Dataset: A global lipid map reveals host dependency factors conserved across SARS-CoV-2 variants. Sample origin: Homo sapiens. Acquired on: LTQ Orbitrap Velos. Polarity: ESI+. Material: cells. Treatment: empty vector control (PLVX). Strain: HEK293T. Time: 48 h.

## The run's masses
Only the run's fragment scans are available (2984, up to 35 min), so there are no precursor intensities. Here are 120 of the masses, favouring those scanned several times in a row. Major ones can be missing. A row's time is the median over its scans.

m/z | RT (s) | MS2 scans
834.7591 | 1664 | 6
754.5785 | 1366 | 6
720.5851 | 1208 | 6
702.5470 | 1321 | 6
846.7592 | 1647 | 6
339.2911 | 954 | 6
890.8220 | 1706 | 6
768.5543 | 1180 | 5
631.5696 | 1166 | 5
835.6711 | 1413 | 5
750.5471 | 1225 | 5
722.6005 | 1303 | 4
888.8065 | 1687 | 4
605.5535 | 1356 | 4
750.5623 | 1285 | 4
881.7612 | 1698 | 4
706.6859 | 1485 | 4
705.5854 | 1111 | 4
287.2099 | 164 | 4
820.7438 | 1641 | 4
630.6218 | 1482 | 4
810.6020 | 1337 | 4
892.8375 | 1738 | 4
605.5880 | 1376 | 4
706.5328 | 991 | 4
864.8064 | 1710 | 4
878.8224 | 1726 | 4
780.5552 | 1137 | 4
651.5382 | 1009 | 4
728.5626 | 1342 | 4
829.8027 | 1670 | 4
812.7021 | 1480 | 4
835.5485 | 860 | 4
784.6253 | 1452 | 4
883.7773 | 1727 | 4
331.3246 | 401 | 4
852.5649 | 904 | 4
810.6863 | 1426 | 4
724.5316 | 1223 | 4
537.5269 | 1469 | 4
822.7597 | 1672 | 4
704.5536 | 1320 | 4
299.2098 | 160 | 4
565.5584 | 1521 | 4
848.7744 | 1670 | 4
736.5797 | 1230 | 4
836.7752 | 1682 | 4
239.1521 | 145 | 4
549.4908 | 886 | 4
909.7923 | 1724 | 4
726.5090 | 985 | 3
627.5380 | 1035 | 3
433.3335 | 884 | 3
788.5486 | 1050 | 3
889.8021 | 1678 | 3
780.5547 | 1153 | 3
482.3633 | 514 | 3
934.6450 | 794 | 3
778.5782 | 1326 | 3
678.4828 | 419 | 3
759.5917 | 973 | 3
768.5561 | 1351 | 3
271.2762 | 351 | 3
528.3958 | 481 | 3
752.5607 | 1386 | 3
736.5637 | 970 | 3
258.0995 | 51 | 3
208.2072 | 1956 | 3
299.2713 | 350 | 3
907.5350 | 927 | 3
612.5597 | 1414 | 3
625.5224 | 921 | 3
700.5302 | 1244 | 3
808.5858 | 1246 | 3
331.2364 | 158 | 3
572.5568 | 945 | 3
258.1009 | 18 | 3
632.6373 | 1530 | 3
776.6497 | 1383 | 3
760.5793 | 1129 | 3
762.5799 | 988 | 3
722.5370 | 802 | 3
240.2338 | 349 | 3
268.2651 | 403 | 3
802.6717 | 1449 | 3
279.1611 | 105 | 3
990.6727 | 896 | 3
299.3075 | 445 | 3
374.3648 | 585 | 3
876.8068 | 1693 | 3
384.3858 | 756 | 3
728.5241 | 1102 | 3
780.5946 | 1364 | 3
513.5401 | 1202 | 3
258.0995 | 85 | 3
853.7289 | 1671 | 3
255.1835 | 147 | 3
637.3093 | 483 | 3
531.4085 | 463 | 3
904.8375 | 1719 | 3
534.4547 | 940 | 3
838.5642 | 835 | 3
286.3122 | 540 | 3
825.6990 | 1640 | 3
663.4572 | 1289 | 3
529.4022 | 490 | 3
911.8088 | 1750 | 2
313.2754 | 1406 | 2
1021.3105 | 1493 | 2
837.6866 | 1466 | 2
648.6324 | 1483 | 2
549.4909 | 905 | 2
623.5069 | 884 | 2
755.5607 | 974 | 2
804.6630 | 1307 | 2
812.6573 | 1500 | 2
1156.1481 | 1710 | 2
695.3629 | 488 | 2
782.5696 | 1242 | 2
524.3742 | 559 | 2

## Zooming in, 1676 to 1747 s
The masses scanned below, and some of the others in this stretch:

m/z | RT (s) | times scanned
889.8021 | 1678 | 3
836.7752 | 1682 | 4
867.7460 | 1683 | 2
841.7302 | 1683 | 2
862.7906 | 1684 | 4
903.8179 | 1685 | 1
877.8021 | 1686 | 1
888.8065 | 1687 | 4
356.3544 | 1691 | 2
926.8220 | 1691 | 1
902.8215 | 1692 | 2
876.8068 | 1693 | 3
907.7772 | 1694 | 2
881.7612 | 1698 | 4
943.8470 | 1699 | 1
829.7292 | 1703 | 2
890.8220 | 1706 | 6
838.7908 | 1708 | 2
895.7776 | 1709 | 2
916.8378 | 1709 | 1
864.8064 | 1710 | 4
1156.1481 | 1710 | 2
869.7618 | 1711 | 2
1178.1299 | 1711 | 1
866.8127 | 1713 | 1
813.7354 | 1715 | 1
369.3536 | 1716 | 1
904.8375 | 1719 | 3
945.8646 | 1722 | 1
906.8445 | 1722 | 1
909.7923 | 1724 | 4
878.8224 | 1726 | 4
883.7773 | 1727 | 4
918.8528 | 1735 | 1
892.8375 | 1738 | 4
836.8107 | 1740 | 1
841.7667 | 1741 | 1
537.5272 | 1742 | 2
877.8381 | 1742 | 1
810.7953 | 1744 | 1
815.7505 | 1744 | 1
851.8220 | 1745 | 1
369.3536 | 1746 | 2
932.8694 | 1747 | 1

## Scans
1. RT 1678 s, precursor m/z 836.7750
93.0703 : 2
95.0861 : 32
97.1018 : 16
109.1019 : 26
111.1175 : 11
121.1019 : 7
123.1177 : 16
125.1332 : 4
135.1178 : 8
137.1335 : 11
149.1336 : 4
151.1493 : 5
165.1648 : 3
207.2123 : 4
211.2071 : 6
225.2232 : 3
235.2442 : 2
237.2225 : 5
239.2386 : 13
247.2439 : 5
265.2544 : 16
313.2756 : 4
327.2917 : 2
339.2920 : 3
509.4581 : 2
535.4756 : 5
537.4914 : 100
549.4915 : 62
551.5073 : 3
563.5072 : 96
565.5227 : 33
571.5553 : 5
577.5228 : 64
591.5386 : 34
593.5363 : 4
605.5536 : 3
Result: [M+NH4]+ of TG 49:1, C52H98O6 (rule-based lipid annotation).
Fragment ions:
  95.0861: C7H11+
  97.1018: C7H13+
  109.1019: C8H13+
  111.1175: C8H15+
  121.1019: C9H13+
  123.1177: C9H15+
  135.1178: C10H15+
  137.1335: C10H17+
  149.1336: C11H17+
  151.1493: C11H19+
  207.2123: C15H27+
  211.2071: C14H27O+
  237.2225: C16H29O+
  239.2386: C16H31O+
  247.2439: C18H31+
  265.2544: C18H33O+
  313.2756: C19H37O3+
  535.4756: C34H63O4+
  537.4914: C34H65O4+
  549.4915: C35H65O4+
  563.5072: C36H67O4+
  565.5227: C36H69O4+
  577.5228: C37H69O4+
  591.5386: C38H71O4+

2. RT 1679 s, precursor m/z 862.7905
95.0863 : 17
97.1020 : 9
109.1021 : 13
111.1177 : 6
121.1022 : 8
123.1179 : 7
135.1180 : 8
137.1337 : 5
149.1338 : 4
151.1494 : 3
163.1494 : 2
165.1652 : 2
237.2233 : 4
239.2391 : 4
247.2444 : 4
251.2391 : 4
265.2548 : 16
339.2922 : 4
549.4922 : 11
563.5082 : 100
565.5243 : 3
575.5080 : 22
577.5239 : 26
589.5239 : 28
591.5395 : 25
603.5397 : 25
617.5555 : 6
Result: [M+NH4]+ of TG 51:2, C54H100O6 (rule-based lipid annotation).
Fragment ions:
  95.0863: C7H11+
  97.1020: C7H13+
  109.1021: C8H13+
  111.1177: C8H15+
  121.1022: C9H13+
  123.1179: C9H15+
  135.1180: C10H15+
  137.1337: C10H17+
  149.1338: C11H17+
  237.2233: C16H29O+
  247.2444: C18H31+
  265.2548: C18H33O+
  549.4922: C35H65O4+
  563.5082: C36H67O4+
  575.5080: C37H67O4+
  577.5239: C37H69O4+
  589.5239: C38H69O4+
  591.5395: C38H71O4+
  603.5397: C39H71O4+
  617.5555: C40H73O4+

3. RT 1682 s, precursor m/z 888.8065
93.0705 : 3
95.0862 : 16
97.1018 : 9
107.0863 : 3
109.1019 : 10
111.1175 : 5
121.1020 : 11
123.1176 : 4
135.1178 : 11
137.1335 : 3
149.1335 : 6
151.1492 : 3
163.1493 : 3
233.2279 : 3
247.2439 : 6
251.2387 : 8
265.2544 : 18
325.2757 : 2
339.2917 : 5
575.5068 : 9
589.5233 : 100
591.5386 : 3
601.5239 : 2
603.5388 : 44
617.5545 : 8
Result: triacylglycerol; TG 53:3; C56H102O6; [M+NH4]+.
Fragment ions:
  95.0862: C7H11+
  97.1018: C7H13+
  109.1019: C8H13+
  111.1175: C8H15+
  121.1020: C9H13+
  123.1176: C9H15+
  135.1178: C10H15+
  149.1335: C11H17+
  247.2439: C18H31+
  251.2387: C17H31O+
  265.2544: C18H33O+
  339.2917: C21H39O3+
  575.5068: C37H67O4+
  589.5233: C38H69O4+
  603.5388: C39H71O4+
  617.5545: C40H73O4+

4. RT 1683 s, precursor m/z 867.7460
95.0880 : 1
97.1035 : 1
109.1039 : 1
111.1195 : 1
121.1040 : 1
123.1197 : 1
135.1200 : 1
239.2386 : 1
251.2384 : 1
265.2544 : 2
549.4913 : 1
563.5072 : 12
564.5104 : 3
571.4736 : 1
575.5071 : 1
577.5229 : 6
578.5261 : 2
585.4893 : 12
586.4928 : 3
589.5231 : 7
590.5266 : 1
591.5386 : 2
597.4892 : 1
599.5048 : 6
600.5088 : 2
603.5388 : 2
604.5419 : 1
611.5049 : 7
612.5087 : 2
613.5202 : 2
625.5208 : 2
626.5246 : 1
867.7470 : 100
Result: Comes out with scan 2, and the two masses fit one molecule, C54H100O6, as [M+NH4]+ there and [M+Na]+ here. The ion is then C54H100NaO6+.
Fragment ions:
  239.2386: C16H31O+
  251.2384: C17H31O+
  265.2544: C18H33O+
  549.4913: C35H65O4+
  563.5072: C36H67O4+
  575.5071: C37H67O4+
  577.5229: C37H69O4+
  589.5231: C38H69O4+
  591.5386: C38H71O4+
  597.4892: C37H66NaO4+
  599.5048: C37H68NaO4+
  603.5388: C39H71O4+
  611.5049: C38H68NaO4+
  613.5202: C38H70NaO4+
  625.5208: C39H70NaO4+
  867.7470: C54H100NaO6+ (precursor)

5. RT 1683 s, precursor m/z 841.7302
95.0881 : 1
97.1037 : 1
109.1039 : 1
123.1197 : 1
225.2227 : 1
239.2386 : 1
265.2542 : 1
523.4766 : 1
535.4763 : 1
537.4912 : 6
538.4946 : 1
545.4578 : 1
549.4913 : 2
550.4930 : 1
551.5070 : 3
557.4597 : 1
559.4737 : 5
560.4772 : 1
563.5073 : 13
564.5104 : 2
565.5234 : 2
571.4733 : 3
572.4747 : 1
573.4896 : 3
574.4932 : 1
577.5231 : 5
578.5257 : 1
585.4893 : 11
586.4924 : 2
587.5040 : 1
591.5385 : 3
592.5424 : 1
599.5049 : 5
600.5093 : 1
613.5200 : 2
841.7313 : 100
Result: Elutes with scan 1, and together they fit one molecule, C52H98O6, as [M+NH4]+ there and [M+Na]+ here. So this ion is probably C52H98NaO6+.
Fragment ions:
  225.2227: C15H29O+
  239.2386: C16H31O+
  265.2542: C18H33O+
  523.4766: C33H63O4+
  535.4763: C34H63O4+
  537.4912: C34H65O4+
  549.4913: C35H65O4+
  551.5070: C35H67O4+
  563.5073: C36H67O4+
  565.5234: C36H69O4+
  571.4733: C35H64NaO4+
  577.5231: C37H69O4+
  585.4893: C36H66NaO4+
  587.5040: C36H68NaO4+
  591.5385: C38H71O4+
  599.5049: C37H68NaO4+
  613.5200: C38H70NaO4+
  841.7313: C52H98NaO6+ (precursor)

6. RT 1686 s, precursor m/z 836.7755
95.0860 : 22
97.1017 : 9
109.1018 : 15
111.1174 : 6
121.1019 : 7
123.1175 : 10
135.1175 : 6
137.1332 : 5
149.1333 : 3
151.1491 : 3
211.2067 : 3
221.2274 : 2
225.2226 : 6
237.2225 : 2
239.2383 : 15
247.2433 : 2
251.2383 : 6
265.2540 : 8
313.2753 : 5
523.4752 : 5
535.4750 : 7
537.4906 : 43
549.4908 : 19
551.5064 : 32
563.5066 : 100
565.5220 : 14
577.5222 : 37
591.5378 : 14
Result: Level 3: TG 49:1 | C52H98O6 | [M+NH4]+.
Fragment ions:
  95.0860: C7H11+
  97.1017: C7H13+
  109.1018: C8H13+
  111.1174: C8H15+
  121.1019: C9H13+
  123.1175: C9H15+
  135.1175: C10H15+
  137.1332: C10H17+
  225.2226: C15H29O+
  239.2383: C16H31O+
  251.2383: C17H31O+
  265.2540: C18H33O+
  313.2753: C19H37O3+
  523.4752: C33H63O4+
  535.4750: C34H63O4+
  537.4906: C34H65O4+
  549.4908: C35H65O4+
  551.5064: C35H67O4+
  563.5066: C36H67O4+
  565.5220: C36H69O4+
  577.5222: C37H69O4+
  591.5378: C38H71O4+

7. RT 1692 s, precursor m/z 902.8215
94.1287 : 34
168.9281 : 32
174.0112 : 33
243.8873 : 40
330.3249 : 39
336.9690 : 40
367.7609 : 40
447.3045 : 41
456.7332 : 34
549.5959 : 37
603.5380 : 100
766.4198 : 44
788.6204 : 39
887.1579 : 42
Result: [M+NH4]+ of TG 54:3, C57H104O6 (rule-based lipid annotation).
Fragment ions:
  603.5380: C39H71O4+

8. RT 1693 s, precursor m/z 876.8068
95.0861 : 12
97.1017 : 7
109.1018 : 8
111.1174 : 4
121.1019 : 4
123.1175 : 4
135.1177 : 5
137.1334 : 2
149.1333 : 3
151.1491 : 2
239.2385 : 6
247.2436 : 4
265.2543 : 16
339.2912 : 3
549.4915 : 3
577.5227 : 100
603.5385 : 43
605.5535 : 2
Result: [M+NH4]+ of TG 52:2, C55H102O6 (rule-based lipid annotation). Sum composition; the individual chains are not resolved.
Fragment ions:
  95.0861: C7H11+
  97.1017: C7H13+
  109.1018: C8H13+
  121.1019: C9H13+
  123.1175: C9H15+
  135.1177: C10H15+
  239.2385: C16H31O+
  265.2543: C18H33O+
  577.5227: C37H69O4+
  603.5385: C39H71O4+

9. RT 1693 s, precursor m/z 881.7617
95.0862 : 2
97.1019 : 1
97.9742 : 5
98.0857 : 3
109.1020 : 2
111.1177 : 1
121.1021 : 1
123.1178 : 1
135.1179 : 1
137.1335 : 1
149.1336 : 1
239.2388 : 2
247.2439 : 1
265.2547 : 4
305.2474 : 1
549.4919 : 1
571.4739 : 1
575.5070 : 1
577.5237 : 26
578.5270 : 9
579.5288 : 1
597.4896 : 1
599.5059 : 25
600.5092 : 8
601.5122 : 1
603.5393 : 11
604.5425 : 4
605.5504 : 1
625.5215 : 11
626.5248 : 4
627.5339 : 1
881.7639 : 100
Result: Appears at about the same time as scan 8, and the two masses fit one molecule, C55H102O6, as [M+NH4]+ there and [M+Na]+ here. That would make the ion C55H102NaO6+.
Fragment ions:
  95.0862: C7H11+
  97.1019: C7H13+
  109.1020: C8H13+
  123.1178: C9H15+
  239.2388: C16H31O+
  265.2547: C18H33O+
  577.5237: C37H69O4+
  603.5393: C39H71O4+
  625.5215: C39H70NaO4+
  627.5339: C39H72NaO4+
  881.7639: C55H102NaO6+ (precursor)

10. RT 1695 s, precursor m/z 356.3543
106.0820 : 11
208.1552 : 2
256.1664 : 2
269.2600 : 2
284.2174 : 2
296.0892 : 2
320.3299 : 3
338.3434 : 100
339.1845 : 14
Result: Likely formula C22H45NO2 ([M+H]+, ion C22H46NO2+). (p = 0.93).
Fragment ions:
  338.3434: C22H44NO+ (H2O lost)

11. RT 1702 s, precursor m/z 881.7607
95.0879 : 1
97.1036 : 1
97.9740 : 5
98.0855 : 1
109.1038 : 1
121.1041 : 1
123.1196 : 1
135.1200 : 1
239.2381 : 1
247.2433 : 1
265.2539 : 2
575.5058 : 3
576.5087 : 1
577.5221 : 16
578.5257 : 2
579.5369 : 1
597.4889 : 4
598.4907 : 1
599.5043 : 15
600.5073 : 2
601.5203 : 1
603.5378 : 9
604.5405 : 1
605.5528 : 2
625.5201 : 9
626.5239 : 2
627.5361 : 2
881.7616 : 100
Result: Elutes with scan 8, and together they fit one molecule, C55H102O6, as [M+NH4]+ there and [M+Na]+ here. The ion is then C55H102NaO6+.
Fragment ions:
  239.2381: C16H31O+
  265.2539: C18H33O+
  597.4889: C37H66NaO4+
  599.5043: C37H68NaO4+
  601.5203: C37H70NaO4+
  625.5201: C39H70NaO4+
  627.5361: C39H72NaO4+
  881.7616: C55H102NaO6+ (precursor)

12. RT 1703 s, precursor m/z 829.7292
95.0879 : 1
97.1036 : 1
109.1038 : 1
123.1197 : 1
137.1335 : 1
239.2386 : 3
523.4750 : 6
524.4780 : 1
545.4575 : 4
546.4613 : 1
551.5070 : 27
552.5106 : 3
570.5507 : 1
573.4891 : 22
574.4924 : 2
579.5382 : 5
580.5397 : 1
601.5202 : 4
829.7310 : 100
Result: Best ion formula, uncertain: C51H98NaO6+.
Fragment ions:
  239.2386: C16H31O+
  523.4750: C33H63O4+
  545.4575: C33H62NaO4+
  551.5070: C35H67O4+
  573.4891: C35H66NaO4+
  579.5382: C37H71O4+
  601.5202: C37H70NaO4+
  829.7310: C51H98NaO6+ (precursor)

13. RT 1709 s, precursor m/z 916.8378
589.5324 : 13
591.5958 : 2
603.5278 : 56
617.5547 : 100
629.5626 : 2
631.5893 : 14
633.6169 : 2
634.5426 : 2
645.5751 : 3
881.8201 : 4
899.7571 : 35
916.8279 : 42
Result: Ion formula C58H110NO6+; adduct and structure open. (p = 0.98). Likely class: Glycerolipids.
Fragment ions:
  603.5278: C38H69NO4+•
  617.5547: C40H73O4+
  631.5893: C38H79O6+
  916.8279: C58H110NO6+ (precursor)

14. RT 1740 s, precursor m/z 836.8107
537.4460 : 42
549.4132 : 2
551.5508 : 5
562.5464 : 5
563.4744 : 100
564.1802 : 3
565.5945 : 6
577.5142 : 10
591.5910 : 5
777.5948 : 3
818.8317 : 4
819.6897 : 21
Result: Best ion formula, uncertain: C53H106NO5+. Much of the strong signal is not assigned to this ion.

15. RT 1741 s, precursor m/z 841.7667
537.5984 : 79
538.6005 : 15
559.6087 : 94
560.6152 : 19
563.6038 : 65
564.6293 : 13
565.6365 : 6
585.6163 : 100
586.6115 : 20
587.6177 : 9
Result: Best ion formula, uncertain: C53H102NaO5+. This ion alone may not settle the call.

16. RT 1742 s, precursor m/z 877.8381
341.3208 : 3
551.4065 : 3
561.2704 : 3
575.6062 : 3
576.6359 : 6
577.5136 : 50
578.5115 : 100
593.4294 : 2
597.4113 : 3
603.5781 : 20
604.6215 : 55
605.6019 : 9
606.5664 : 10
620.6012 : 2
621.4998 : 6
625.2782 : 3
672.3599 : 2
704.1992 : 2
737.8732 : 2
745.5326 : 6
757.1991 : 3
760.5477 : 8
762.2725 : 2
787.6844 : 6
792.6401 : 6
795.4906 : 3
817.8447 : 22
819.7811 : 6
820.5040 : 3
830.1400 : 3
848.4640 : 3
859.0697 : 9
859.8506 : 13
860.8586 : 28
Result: Best ion formula, uncertain: C55H109N2O5+. A better scan would help confirm this.

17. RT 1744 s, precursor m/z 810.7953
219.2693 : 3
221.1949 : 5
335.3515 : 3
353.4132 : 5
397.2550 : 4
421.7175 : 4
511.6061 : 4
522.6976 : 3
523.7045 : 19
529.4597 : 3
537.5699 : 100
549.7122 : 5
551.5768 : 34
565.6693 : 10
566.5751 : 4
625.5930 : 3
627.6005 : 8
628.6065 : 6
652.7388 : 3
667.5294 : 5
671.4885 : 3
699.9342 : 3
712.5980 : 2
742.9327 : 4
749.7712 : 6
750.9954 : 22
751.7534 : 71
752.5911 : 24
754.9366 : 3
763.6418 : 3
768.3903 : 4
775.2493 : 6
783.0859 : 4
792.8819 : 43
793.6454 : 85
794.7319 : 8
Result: Best ion formula, uncertain: C51H104NO5+. A better scan would help confirm this.

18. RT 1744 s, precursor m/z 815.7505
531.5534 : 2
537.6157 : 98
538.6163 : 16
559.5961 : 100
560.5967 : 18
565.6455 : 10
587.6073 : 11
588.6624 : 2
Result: Best ion formula, uncertain: C51H100NaO5+. This ion alone may not settle the call.

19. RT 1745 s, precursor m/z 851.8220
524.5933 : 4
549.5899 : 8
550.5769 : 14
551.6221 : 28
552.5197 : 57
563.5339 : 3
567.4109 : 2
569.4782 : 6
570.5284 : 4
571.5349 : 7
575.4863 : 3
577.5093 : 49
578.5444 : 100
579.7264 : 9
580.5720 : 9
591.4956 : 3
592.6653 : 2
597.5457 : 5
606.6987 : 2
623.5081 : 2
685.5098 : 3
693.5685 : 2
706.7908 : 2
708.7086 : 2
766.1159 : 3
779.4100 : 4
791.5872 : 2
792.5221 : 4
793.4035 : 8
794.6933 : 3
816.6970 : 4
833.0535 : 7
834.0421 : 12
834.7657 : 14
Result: Best ion formula, uncertain: C53H107N2O5+. A better scan would help confirm this.

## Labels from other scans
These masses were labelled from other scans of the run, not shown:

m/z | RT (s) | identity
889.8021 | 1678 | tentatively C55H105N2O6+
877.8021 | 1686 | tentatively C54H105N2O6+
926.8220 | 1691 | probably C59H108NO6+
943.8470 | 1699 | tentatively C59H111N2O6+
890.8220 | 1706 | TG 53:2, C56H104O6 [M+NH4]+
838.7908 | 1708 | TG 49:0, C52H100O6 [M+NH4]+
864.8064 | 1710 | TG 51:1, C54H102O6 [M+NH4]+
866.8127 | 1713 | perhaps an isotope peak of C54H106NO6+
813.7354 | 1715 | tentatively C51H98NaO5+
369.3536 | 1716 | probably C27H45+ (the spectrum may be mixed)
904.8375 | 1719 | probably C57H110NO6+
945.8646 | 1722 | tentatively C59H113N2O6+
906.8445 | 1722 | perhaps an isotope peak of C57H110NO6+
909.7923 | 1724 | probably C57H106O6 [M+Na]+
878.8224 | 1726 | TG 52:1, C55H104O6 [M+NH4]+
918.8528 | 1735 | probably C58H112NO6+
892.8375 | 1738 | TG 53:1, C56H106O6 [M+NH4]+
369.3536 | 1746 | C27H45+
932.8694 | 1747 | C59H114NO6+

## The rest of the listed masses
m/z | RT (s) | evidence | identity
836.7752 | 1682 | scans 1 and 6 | TG 49:1, C52H98O6 [M+NH4]+
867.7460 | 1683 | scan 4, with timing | probably [M+Na]+ of the molecule that gives 862.7906 (TG 51:2)
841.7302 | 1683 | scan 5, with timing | probably [M+Na]+ of the molecule that gives 836.7752 (TG 49:1)
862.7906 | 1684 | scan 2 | TG 51:2, C54H100O6 [M+NH4]+
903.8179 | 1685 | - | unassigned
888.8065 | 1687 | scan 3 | TG 53:3, C56H102O6 [M+NH4]+
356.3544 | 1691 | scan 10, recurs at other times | probably C22H45NO2 [M+H]+ (perhaps background, or a peak's tail)
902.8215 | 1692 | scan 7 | TG 54:3, C57H104O6 [M+NH4]+
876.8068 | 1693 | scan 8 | TG 52:2, C55H102O6 [M+NH4]+
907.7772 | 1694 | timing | probably [M+Na]+ of the molecule that gives 902.8215 (TG 54:3)
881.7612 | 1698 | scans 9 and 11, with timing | probably [M+Na]+ of the molecule that gives 876.8068 (TG 52:2)
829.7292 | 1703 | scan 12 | tentatively C51H98NaO6+
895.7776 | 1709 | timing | probably [M+Na]+ of the molecule that gives 890.8220 (TG 53:2)
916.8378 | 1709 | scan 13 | C58H110NO6+
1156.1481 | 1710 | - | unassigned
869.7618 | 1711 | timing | probably [M+Na]+ of the molecule that gives 864.8064 (TG 51:1)
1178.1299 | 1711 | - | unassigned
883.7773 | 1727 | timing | probably [M+Na]+ of the molecule that gives 878.8224 (TG 52:1)
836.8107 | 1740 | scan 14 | tentatively C53H106NO5+ (the spectrum may be mixed)
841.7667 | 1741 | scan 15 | tentatively C53H102NaO5+
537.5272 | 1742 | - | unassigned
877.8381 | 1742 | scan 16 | tentatively C55H109N2O5+
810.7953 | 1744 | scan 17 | tentatively C51H104NO5+
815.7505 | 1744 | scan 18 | tentatively C51H100NaO5+
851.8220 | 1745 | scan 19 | tentatively C53H107N2O5+

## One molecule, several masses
- At 1682 s, 2 masses probably come from one molecule, TG 49:1 (C52H98O6): 836.7752 [M+NH4]+ and 841.7302 [M+Na]+.
- At 1684 s, 2 masses probably come from one molecule, TG 51:2 (C54H100O6): 862.7906 [M+NH4]+ and 867.7460 [M+Na]+.
- At 1692 s, 2 masses probably come from one molecule, TG 54:3 (C57H104O6): 902.8215 [M+NH4]+ and 907.7772 [M+Na]+.
- At 1693 s, 2 masses probably come from one molecule, TG 52:2 (C55H102O6): 876.8068 [M+NH4]+ and 881.7612 [M+Na]+.
- At 1706 s, 2 masses probably come from one molecule, TG 53:2 (C56H104O6): 890.8220 [M+NH4]+ and 895.7776 [M+Na]+.
- At 1710 s, 2 masses probably come from one molecule, TG 51:1 (C54H102O6): 864.8064 [M+NH4]+ and 869.7618 [M+Na]+.
- At 1726 s, 2 masses probably come from one molecule, TG 52:1 (C55H104O6): 878.8224 [M+NH4]+ and 883.7773 [M+Na]+.